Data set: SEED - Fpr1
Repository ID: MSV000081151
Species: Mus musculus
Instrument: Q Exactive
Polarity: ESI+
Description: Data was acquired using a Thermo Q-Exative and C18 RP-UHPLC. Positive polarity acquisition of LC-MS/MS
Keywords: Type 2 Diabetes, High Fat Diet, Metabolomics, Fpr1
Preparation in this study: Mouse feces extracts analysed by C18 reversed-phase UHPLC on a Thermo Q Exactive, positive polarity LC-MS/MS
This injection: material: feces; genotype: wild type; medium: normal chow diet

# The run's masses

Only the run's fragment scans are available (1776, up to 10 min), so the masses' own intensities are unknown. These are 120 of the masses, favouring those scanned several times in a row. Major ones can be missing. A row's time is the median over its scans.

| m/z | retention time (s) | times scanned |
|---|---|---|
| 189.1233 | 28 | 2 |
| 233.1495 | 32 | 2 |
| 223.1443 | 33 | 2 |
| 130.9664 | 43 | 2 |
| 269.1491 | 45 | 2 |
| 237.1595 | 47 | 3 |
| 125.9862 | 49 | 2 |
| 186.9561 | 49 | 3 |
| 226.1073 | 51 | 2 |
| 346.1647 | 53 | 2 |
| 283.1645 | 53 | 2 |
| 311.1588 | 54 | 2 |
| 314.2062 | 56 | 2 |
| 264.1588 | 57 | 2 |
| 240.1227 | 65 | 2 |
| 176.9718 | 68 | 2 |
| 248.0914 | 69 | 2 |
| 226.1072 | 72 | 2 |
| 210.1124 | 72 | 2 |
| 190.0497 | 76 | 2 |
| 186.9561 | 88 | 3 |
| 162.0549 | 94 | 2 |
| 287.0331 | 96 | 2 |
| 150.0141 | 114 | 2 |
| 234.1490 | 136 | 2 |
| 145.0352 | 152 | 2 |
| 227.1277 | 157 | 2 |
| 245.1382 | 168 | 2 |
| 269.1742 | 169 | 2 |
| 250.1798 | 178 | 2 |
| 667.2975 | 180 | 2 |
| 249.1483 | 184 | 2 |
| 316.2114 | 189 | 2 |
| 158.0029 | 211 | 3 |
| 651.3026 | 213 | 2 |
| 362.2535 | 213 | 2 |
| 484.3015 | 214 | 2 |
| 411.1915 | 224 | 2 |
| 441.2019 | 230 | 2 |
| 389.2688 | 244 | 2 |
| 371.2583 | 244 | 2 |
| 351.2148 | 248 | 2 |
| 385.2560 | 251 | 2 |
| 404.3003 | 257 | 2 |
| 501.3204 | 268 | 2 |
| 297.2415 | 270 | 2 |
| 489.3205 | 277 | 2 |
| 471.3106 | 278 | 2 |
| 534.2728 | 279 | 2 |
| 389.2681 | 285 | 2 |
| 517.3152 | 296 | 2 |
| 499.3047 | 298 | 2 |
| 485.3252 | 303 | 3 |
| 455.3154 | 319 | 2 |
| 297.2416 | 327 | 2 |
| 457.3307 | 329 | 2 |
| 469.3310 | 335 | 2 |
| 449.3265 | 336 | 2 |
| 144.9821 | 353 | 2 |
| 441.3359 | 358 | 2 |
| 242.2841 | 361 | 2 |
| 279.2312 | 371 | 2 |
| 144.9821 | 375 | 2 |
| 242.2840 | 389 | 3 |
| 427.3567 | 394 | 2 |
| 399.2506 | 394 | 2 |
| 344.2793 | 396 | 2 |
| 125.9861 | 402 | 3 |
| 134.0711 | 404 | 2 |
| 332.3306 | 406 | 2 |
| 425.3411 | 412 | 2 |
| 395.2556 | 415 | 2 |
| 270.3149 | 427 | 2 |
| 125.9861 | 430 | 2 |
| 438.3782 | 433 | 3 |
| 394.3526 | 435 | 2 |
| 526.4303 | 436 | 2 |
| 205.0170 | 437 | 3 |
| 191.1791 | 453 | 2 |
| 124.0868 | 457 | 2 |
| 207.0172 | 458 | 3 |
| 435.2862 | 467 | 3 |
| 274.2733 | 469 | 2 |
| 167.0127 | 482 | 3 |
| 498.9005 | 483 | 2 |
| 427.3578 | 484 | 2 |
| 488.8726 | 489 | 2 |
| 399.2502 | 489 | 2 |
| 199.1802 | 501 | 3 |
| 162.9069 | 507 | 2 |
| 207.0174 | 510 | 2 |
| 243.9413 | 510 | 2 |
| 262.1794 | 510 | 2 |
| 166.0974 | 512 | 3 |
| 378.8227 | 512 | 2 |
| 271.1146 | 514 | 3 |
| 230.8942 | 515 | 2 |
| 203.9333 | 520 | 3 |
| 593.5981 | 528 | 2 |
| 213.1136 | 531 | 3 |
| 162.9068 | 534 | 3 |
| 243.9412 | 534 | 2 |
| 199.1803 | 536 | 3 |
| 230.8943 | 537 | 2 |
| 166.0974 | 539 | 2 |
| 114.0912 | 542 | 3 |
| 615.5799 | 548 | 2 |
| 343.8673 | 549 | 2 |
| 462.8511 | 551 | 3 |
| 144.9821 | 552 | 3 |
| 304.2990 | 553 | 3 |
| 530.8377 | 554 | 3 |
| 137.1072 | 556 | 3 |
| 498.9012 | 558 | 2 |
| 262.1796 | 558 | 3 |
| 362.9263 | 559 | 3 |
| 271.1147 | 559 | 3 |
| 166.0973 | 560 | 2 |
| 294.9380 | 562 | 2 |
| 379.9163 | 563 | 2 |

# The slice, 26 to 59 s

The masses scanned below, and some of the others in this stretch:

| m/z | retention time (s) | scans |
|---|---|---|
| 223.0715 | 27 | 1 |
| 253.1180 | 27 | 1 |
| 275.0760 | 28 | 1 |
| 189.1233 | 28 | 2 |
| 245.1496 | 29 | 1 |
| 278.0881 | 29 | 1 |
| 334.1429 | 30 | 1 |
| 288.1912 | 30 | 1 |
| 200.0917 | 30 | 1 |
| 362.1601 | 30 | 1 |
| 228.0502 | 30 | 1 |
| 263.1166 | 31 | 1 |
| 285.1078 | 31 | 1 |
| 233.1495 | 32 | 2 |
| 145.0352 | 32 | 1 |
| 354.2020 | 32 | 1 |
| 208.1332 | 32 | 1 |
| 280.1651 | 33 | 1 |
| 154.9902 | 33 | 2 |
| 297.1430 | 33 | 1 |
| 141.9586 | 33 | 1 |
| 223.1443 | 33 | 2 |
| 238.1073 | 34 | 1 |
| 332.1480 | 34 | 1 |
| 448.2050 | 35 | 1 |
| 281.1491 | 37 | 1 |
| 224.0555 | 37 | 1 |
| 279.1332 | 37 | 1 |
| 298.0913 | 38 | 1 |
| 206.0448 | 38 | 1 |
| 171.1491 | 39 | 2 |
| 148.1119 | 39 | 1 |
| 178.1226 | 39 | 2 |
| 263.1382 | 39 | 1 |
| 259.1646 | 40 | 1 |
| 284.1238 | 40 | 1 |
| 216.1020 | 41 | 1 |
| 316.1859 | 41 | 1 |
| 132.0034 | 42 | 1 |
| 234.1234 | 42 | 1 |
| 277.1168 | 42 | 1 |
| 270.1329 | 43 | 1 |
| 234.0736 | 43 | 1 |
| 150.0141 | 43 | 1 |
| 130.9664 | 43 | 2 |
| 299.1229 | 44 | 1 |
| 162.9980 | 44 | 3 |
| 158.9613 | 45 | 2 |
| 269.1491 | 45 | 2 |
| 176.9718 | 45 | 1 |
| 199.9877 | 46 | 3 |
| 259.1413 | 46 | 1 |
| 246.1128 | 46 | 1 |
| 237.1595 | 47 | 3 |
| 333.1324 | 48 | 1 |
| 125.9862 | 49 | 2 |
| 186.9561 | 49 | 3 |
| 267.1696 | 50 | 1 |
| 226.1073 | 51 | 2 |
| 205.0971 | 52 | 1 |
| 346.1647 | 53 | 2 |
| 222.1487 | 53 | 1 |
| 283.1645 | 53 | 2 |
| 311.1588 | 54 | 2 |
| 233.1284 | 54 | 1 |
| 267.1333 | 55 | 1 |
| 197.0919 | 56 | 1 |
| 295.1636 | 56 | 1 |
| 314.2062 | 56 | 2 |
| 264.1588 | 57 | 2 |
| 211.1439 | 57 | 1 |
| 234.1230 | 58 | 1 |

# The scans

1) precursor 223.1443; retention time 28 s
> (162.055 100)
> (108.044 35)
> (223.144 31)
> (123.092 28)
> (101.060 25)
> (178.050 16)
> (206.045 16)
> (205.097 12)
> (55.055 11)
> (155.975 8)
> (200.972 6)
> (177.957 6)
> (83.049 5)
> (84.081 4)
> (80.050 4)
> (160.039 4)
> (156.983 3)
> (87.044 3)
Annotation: Tentative composition C12H19N2O2+. A better scan would help confirm this. Much of the strong signal is not assigned to this ion.

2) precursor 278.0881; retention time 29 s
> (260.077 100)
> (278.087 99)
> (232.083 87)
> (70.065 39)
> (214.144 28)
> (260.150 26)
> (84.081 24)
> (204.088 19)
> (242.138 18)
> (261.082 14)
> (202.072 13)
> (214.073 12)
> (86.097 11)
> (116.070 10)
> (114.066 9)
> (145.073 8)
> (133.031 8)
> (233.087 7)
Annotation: Losses from the precursor: H2O to 260.077, CH2O2 to 232.083, CH2O2 + H2O to 214.073, C2H2O3 to 204.088. Formula candidates: C11H12N5O4+ 0.89; C11H20NO3S2+ 0.11. Top candidate: [M+H]+ of C11H11N5O4. If C11H12N5O4+: assigned product ions: 260.077 C11H10N5O3+, 232.083 C10H10N5O2+, 214.073 C10H8N5O+, 204.088 C9H10N5O+, 202.072 C9H8N5O+, 114.066 C4H8N3O+, 70.065 C4H8N+.

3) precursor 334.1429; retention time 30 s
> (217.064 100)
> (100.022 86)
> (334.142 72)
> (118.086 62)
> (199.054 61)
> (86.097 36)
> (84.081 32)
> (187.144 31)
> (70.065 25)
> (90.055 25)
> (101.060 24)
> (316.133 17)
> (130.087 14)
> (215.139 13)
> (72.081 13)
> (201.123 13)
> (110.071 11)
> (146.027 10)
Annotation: Losses from the precursor: H2O to 316.133. Low-mass fragments fit 130.087 C6H12NO2+, 118.086 C5H12NO2+, 110.071 C5H8N3+, 101.060 C5H9O2+, 90.055 C3H8NO2+, 86.097 C5H12N+, 84.081 C5H10N+, 72.081 C4H10N+, 70.065 C4H8N+. Formula candidates: C13H24N3O5S+ 0.43.

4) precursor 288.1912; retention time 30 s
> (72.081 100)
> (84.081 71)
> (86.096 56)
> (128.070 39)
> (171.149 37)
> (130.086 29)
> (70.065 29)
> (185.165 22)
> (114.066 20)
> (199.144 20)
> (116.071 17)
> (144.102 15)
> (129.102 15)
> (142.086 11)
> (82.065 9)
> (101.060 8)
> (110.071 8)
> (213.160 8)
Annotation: C13H26N3O4+; most likely C13H25N3O4 as [M+H]+. No structure assigned. Confidence 0.84. Class: Polypeptides. A better scan would help confirm this.
Chance of each structure for C13H25N3O4 [M+H]+: Ile-Val-Gly, CCC(C)C(N)C(=O)NC(C(=O)NCC(=O)O)C(C)C, p=0.35 | Val-Ile-Gly, CCC(C)C(NC(=O)C(N)C(C)C)C(=O)NCC(=O)O, p=0.03 | something else, p=0.62
Peak assignments: 70.065 C4H8N+ | 72.081 C4H10N+ | 82.065 C5H8N+ | 84.081 C5H10N+ | 86.096 C5H12N+ | 101.060 C5H9O2+ | 110.071 C5H8N3+ | 114.066 C4H8N3O+ | 116.071 C5H10NO2+ | 128.070 C6H10NO2+ | 129.102 C6H13N2O+ | 130.086 C6H12NO2+ | 142.086 C7H12NO2+ | 144.102 C7H14NO2+ | 171.149 C9H19N2O+ | 185.165 C10H21N2O+ | 199.144 C10H19N2O2+ | 213.160 C11H21N2O2+

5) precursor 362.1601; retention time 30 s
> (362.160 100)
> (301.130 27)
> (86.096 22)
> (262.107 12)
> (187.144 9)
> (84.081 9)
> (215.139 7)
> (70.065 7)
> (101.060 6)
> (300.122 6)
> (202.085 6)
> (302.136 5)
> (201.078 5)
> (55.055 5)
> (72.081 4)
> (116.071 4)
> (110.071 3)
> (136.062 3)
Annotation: Low-mass fragments fit 136.062 C5H6N5+, 116.071 C5H10NO2+, 110.071 C5H8N3+, 101.060 C5H9O2+, 86.096 C5H12N+, 84.081 C5H10N+, 72.081 C4H10N+, 70.065 C4H8N+, 55.055 C4H7+.

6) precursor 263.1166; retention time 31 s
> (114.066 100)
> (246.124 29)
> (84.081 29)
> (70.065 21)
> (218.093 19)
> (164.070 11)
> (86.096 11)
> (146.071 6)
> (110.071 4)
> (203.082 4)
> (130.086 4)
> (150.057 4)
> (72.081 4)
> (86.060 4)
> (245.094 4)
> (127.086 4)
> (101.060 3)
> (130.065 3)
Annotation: [M+H]+ of C9H18N4O3S; probably CSCCC(NC(=O)CN(C)C(=N)N)C(=O)O or a near isomer. Confidence 0.71.
Peak assignments: 70.065 C4H8N+ | 84.081 C5H10N+ | 86.096 C5H12N+ | 114.066 C4H8N3O+ | 146.071 C8H8N3+

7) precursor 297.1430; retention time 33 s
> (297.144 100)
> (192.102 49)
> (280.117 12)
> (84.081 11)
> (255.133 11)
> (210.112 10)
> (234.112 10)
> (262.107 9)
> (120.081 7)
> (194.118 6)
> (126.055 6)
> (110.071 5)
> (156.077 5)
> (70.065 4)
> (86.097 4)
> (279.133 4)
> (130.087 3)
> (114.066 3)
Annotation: C14H21N2O5+; most likely C14H20N2O5 as [M+H]+. No structure assigned. Confidence 0.74. Class: Carboxylic acids and derivatives. A better scan would help confirm this.
Chance of each structure for C14H20N2O5 [M+H]+: CC(=O)NC(CCCCn1cc(O)c(=O)cc1C)C(=O)O (in silico), p=0.07 | CC(=O)NC(CCCCn1ccc(=O)c(O)c1C)C(=O)O (in silico), p=0.03 | something else, p=0.90
Peak assignments: 70.065 C4H8N+ | 84.081 C5H10N+ | 86.097 C5H12N+ | 120.081 C8H10N+ | 126.055 C6H8NO2+ | 130.087 C6H12NO2+ | 192.102 C11H14NO2+ | 194.118 C11H16NO2+ | 210.112 C11H16NO3+ | 234.112 C13H16NO3+ | 255.133 C12H19N2O4+ | 262.107 C14H16NO4+ | 279.133 C14H19N2O4+ | 280.117 C14H18NO5+ | 297.144 precursor

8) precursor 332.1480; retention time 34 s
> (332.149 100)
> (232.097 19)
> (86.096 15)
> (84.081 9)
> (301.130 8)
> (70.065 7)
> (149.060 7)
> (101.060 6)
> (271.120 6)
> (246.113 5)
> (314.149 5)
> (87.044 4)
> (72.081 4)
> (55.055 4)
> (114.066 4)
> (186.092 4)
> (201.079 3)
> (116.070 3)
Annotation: Tentative composition C18H22NO5+. A better scan would help confirm this. Confidence 0.69.
Peak assignments: 55.055 C4H7+ | 70.065 C4H8N+ | 72.081 C4H10N+ | 84.081 C5H10N+ | 86.096 C5H12N+ | 87.044 C4H7O2+ | 101.060 C5H9O2+ | 116.070 C5H10NO2+ | 149.060 C9H9O2+ | 186.092 C12H12NO+ | 201.079 C12H11NO2+• | 232.097 C13H14NO3+ | 246.113 C14H16NO3+ | 271.120 C16H17NO3+• | 301.130 C17H19NO4+• | 332.149 precursor

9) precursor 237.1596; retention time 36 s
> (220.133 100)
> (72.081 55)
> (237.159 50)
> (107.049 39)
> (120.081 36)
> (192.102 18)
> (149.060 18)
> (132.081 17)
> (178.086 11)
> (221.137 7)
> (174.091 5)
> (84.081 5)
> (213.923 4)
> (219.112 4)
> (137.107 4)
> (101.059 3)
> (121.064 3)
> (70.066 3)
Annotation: Tentatively N-(4-aminobutyl)-3-(4-hydroxyphenyl)propanimidic acid, NCCCCNC(=O)CCc1ccc(O)cc1 (C13H20N2O2, [M+H]+). Confidence 0.63.
Chance of each structure for C13H20N2O2 [M+H]+: N-(4-aminobutyl)-3-(4-hydroxyphenyl)propanimidic acid, NCCCCNC(=O)CCc1ccc(O)cc1, p=0.63 | N-(4-aminobutyl)-3-(2-hydroxyphenyl)propanamide, NCCCCNC(=O)CCc1ccccc1O, p=0.05 | something else, p=0.32
Peak assignments: 72.081 C4H10N+ | 84.081 C5H10N+ | 107.049 C7H7O+ | 120.081 C8H10N+ | 132.081 C9H10N+ | 149.060 C9H9O2+ | 174.091 C11H12NO+ | 178.086 C10H12NO2+ | 192.102 C11H14NO2+ | 220.133 C13H18NO2+ | 237.159 precursor

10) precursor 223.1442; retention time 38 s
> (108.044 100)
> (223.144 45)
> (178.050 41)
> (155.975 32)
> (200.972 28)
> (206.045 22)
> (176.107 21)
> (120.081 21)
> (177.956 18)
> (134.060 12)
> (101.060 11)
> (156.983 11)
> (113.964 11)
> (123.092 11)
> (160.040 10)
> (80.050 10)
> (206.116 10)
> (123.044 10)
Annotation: Tentative composition C12H19N2O2+. A better scan would help confirm this. Confidence 0.72.
Peak assignments: 80.050 C5H6N+ | 101.060 C5H9O2+ | 108.044 C6H6NO+ | 120.081 C8H10N+ | 123.044 C7H7O2+ | 123.092 C7H11N2+ | 134.060 C8H8NO+ | 176.107 C11H14NO+ | 223.144 precursor

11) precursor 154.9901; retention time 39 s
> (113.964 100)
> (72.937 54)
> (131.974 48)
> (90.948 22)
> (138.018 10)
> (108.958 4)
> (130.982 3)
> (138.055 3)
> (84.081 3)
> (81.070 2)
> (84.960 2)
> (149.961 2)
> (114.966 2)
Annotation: Likely inorganic or metal-containing ion. Confidence 0.80.

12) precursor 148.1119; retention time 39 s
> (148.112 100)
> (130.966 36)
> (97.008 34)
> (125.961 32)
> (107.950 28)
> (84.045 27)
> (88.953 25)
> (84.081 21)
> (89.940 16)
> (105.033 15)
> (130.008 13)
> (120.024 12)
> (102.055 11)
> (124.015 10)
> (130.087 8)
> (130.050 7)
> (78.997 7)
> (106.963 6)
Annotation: Tentative composition C10H14N+. May be an in-source fragment. Much of the strong signal is not assigned to this ion.

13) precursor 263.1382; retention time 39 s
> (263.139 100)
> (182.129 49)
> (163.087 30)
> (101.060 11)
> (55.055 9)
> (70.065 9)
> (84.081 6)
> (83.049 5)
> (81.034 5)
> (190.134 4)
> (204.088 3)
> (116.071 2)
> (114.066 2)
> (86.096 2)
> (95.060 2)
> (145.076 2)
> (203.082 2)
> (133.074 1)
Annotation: C14H19N2O3+; most likely C14H18N2O3 as [M+H]+. No structure assigned. A better scan would help confirm this. Confidence 0.71.
Peak assignments: 55.055 C4H7+ | 70.065 C4H8N+ | 81.034 C5H5O+ | 83.049 C5H7O+ | 84.081 C5H10N+ | 86.096 C5H12N+ | 101.060 C5H9O2+ | 116.071 C5H10NO2+ | 163.087 C9H11N2O+ | 263.139 precursor

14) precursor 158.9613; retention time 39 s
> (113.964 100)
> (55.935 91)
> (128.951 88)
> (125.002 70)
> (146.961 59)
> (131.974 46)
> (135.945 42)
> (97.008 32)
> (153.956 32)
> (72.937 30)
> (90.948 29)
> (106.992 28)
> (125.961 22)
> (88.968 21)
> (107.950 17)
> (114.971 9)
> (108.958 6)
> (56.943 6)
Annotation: Likely salt cluster ion. Confidence 0.80.

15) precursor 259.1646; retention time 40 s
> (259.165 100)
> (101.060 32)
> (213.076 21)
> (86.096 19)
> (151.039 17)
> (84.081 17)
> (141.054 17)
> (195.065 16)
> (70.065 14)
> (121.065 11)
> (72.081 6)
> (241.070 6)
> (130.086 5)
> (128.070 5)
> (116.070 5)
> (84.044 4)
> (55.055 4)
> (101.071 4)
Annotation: Tentative composition C12H23N2O4+. Confidence 0.57.
Peak assignments: 55.055 C4H7+ | 70.065 C4H8N+ | 72.081 C4H10N+ | 84.044 C4H6NO+ | 84.081 C5H10N+ | 86.096 C5H12N+ | 101.060 C5H9O2+ | 101.071 C4H9N2O+ | 116.070 C5H10NO2+ | 121.065 C8H9O+ | 128.070 C6H10NO2+ | 130.086 C6H12NO2+ | 141.054 C7H9O3+ | 259.165 precursor

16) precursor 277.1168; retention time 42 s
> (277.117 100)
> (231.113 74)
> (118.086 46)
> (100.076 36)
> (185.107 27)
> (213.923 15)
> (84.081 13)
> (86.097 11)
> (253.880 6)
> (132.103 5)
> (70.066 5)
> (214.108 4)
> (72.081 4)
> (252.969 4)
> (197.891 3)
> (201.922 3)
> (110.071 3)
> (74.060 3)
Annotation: Tentative composition C12H18N2NaO4+. This ion alone may not settle the call. Confidence 0.52.
Peak assignments: 70.066 C4H8N+ | 72.081 C4H10N+ | 84.081 C5H10N+ | 86.097 C5H12N+ | 100.076 C5H10NO+ | 118.086 C5H12NO2+ | 132.103 C6H14NO2+ | 185.107 C12H13N2+ | 214.108 C10H16NO4+ | 277.117 precursor

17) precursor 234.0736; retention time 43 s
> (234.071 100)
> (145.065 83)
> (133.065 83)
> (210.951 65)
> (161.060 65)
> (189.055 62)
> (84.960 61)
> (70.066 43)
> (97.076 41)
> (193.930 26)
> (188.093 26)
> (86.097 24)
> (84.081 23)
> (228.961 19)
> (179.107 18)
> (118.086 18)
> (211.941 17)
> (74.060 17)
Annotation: Composition C10H13NNaO4+; not identified further. This ion alone may not settle the call.

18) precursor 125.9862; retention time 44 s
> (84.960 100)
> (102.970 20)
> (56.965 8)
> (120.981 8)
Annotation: Probably not a sample metabolite as such: calcium adduct ion, CaC3H4NO2+. Confidence 0.65.

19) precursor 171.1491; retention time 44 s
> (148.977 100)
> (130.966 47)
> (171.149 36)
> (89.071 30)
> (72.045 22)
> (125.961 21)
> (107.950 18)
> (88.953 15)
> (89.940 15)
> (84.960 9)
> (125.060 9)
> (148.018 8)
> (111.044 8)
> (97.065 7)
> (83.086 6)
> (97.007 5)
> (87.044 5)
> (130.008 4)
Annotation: Tentative composition C9H19N2O+. Much of the strong signal is not assigned to this ion.

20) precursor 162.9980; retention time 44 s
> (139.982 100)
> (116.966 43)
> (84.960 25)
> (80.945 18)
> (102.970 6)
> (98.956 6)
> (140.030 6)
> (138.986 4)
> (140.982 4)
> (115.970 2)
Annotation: Likely inorganic or metal-containing ion. Confidence 0.80.

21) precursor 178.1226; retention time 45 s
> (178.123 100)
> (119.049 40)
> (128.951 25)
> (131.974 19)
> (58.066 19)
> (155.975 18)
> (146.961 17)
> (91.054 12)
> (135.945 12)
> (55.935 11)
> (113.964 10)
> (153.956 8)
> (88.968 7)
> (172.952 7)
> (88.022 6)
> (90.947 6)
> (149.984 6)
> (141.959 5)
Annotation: C11H16NO+; most likely C11H16NO as [M]+. No structure assigned.

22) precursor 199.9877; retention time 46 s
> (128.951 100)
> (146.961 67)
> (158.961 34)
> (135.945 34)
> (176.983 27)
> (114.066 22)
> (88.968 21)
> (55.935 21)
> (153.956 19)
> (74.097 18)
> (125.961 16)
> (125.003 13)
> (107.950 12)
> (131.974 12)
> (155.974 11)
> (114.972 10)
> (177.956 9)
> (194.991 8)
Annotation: Likely inorganic or metal-containing ion. Confidence 0.80.

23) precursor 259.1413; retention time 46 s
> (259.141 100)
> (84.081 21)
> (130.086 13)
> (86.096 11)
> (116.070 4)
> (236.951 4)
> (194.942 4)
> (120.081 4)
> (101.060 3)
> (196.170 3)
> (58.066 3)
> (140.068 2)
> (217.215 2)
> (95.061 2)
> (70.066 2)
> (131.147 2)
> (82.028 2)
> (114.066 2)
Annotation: Comes out with scan 9, and the two masses fit one molecule, C13H20N2O2, as [M+H]+ there and [M+Na]+ here. That would make the ion C13H20N2NaO2+.
Peak assignments: 58.066 C3H8N+ | 70.066 C4H8N+ | 82.028 C4H4NO+ | 84.081 C5H10N+ | 86.096 C5H12N+ | 95.061 C5H7N2+ | 101.060 C5H9O2+ | 116.070 C5H10NO2+ | 120.081 C8H10N+ | 130.086 C6H12NO2+ | 140.068 C5H11NNaO2+ | 259.141 precursor

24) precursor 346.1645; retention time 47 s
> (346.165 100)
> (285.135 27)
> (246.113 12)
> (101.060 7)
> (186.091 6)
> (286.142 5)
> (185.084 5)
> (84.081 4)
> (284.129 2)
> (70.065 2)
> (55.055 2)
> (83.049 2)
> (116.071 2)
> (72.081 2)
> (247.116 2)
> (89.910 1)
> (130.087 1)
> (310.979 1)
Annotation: Tentative composition C19H24NO5+. A better scan would help confirm this. Confidence 0.80.
Chance of each structure for C19H23NO5 [M+H]+: COc1cccc(OC)c1OCCNCC1COc2ccccc2O1, p=0.21 | something else, p=0.79
Peak assignments: 55.055 C4H7+ | 70.065 C4H8N+ | 72.081 C4H10N+ | 83.049 C5H7O+ | 84.081 C5H10N+ | 101.060 C5H9O2+ | 116.071 C5H10NO2+ | 130.087 C6H12NO2+ | 185.084 C12H11NO+• | 186.091 C12H12NO+ | 246.113 C14H16NO3+ | 284.129 C17H18NO3+ | 285.135 C17H19NO3+• | 346.165 precursor

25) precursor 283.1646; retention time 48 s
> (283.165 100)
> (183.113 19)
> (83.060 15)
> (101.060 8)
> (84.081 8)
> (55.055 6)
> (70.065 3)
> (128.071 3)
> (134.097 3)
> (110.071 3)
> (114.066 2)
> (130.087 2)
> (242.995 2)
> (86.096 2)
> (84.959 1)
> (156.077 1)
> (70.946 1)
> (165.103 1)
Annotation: Tentative composition C14H23N2O4+. Confidence 0.62.
Chance of each structure for C14H23N2O4 [M]+: Cc1n(CCCCC(=O)O)cc[n+]1CCCCC(=O)O (in silico), p=0.16 | something else, p=0.84
Peak assignments: 55.055 C4H7+ | 70.065 C4H8N+ | 83.060 C4H7N2+ | 84.081 C5H10N+ | 86.096 C5H12N+ | 101.060 C5H9O2+ | 128.071 C6H10NO2+ | 130.087 C6H12NO2+ | 134.097 C9H12N+ | 165.103 C9H13N2O+ | 183.113 C9H15N2O2+ | 283.165 precursor

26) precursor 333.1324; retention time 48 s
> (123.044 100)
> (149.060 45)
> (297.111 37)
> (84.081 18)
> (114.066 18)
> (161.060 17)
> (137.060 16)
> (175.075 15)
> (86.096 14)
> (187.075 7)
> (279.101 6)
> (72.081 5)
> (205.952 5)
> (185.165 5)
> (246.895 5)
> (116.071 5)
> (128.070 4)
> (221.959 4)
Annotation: Losses from the precursor: 2 H2O to 297.111. Low-mass fragments fit 123.044 C7H7O2+, 114.066 C4H8N3O+, 86.096 C5H12N+, 84.081 C5H10N+, 72.081 C4H10N+.

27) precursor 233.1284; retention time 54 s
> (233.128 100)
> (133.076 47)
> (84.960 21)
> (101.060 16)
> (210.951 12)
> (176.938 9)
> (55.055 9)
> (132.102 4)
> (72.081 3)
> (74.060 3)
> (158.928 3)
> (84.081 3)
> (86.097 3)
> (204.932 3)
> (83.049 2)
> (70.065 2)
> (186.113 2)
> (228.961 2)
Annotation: Tentative composition C13H17N2O2+. A better scan would help confirm this. Confidence 0.77.
Peak assignments: 55.055 C4H7+ | 70.065 C4H8N+ | 72.081 C4H10N+ | 74.060 C3H8NO+ | 83.049 C5H7O+ | 84.081 C5H10N+ | 86.097 C5H12N+ | 101.060 C5H9O2+ | 133.076 C8H9N2+ | 233.128 precursor

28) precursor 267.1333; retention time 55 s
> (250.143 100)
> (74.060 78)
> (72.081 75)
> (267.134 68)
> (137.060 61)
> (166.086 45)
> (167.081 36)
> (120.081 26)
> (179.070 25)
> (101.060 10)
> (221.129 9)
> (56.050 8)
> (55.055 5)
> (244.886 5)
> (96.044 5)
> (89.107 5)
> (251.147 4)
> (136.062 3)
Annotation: Composition C13H19N2O4+; not identified further. Confidence 0.99. Class: Carboxylic acids and derivatives.
Peak assignments: 55.055 C4H7+ | 56.050 C3H6N+ | 72.081 C4H10N+ | 74.060 C3H8NO+ | 89.107 C4H13N2+ | 96.044 C5H6NO+ | 101.060 C5H9O2+ | 120.081 C8H10N+ | 137.060 C8H9O2+ | 166.086 C9H12NO2+ | 167.081 C8H11N2O2+ | 179.070 C10H11O3+ | 221.129 C12H17N2O2+ | 267.134 precursor

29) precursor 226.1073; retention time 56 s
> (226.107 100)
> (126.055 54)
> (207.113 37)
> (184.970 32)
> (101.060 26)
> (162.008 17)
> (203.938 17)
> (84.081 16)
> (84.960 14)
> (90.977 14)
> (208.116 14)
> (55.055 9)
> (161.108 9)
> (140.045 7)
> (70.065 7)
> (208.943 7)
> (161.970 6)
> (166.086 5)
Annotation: Composition C11H16NO4+; not identified further. A better scan would help confirm this.

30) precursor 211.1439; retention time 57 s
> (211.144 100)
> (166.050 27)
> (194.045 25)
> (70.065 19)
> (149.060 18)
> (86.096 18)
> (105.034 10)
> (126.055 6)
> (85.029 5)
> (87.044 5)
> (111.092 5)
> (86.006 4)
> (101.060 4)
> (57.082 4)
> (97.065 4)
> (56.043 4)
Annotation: Tentative composition C11H19N2O2+.

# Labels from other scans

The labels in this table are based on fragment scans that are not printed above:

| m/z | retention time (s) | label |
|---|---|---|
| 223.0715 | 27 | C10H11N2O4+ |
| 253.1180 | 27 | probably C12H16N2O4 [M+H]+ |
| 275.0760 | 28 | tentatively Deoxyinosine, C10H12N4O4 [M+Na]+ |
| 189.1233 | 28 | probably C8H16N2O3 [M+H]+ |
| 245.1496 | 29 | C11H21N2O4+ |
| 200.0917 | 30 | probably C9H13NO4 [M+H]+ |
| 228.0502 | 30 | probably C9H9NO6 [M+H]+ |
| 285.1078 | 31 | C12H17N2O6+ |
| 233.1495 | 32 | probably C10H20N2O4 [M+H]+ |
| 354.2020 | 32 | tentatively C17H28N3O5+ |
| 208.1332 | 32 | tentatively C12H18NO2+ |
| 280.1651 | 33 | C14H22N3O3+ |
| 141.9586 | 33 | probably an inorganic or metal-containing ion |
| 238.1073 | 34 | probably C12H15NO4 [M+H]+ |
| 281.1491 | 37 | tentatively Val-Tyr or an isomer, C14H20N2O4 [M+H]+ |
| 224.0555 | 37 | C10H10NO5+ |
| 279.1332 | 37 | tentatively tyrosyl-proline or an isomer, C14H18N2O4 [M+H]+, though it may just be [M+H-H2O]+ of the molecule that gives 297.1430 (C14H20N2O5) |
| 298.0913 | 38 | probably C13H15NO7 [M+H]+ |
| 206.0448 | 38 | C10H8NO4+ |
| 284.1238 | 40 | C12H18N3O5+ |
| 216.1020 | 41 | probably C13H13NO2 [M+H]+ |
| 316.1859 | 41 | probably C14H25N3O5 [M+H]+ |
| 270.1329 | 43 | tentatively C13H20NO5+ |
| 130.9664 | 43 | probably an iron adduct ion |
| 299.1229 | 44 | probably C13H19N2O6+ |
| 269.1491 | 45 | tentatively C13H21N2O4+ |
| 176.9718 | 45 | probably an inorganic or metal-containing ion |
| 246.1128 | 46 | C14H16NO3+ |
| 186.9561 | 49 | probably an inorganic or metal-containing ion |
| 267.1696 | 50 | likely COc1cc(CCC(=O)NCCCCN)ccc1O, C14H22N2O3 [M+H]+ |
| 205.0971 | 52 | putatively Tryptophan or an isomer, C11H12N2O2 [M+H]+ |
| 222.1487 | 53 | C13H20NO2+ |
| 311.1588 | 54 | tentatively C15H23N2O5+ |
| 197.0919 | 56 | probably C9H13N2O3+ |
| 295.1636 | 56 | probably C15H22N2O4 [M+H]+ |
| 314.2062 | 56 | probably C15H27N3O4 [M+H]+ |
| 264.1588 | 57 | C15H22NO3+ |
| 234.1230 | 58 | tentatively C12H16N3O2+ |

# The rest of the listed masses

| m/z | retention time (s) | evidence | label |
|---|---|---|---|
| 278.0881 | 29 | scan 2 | unknown |
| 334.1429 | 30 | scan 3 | unknown |
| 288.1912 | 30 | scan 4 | probably C13H25N3O4 [M+H]+ |
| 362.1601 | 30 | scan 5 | unknown |
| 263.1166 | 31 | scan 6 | likely CSCCC(NC(=O)CN(C)C(=N)N)C(=O)O or an isomer, C9H18N4O3S [M+H]+ |
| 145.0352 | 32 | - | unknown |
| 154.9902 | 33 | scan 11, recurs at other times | probably an inorganic or metal-containing ion (perhaps background, or a peak's tail) |
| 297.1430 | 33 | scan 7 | probably C14H20N2O5 [M+H]+ |
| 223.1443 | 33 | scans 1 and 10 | tentatively C12H19N2O2+ (the spectrum may be mixed) |
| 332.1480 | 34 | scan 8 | tentatively C18H22NO5+ |
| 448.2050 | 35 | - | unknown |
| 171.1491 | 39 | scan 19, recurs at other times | tentatively C9H19N2O+ (the spectrum may be mixed) (perhaps background, or a peak's tail) |
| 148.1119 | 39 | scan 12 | tentatively C10H14N+ (the spectrum may be mixed) |
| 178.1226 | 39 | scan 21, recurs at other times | probably C11H16NO [M]+ (perhaps background, or a peak's tail) |
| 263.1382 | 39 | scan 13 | probably C14H18N2O3 [M+H]+ |
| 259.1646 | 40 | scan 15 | tentatively C12H23N2O4+ |
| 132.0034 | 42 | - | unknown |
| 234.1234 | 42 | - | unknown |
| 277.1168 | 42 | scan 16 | tentatively C12H18N2NaO4+ |
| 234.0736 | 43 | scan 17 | probably C10H13NNaO4+ |
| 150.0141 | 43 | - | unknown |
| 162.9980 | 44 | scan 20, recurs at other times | probably an inorganic or metal-containing ion (perhaps background, or a peak's tail) |
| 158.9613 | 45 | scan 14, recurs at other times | probably a salt cluster ion (perhaps background, or a peak's tail) |
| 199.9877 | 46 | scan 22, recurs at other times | probably an inorganic or metal-containing ion (perhaps background, or a peak's tail) |
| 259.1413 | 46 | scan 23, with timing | probably [M+Na]+ of the molecule that gives 237.1595 (C13H20N2O2) |
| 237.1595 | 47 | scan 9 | tentatively N-(4-aminobutyl)-3-(4-hydroxyphenyl)propanimidic acid, C13H20N2O2 [M+H]+ |
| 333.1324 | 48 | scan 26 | unknown |
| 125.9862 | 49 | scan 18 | probably a calcium adduct ion |
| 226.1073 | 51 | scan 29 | probably C11H16NO4+ |
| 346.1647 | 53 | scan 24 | tentatively C19H24NO5+ |
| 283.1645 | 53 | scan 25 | tentatively C14H23N2O4+ |
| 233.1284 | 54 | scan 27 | tentatively C13H17N2O2+ |
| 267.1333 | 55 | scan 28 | C13H19N2O4+ |
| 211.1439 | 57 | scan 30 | tentatively C11H19N2O2+ |

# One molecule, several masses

- At 47 s, 2 masses probably come from one molecule, tentatively N-(4-aminobutyl)-3-(4-hydroxyphenyl)propanimidic acid (C13H20N2O2): 237.1595 [M+H]+ and 259.1413 [M+Na]+.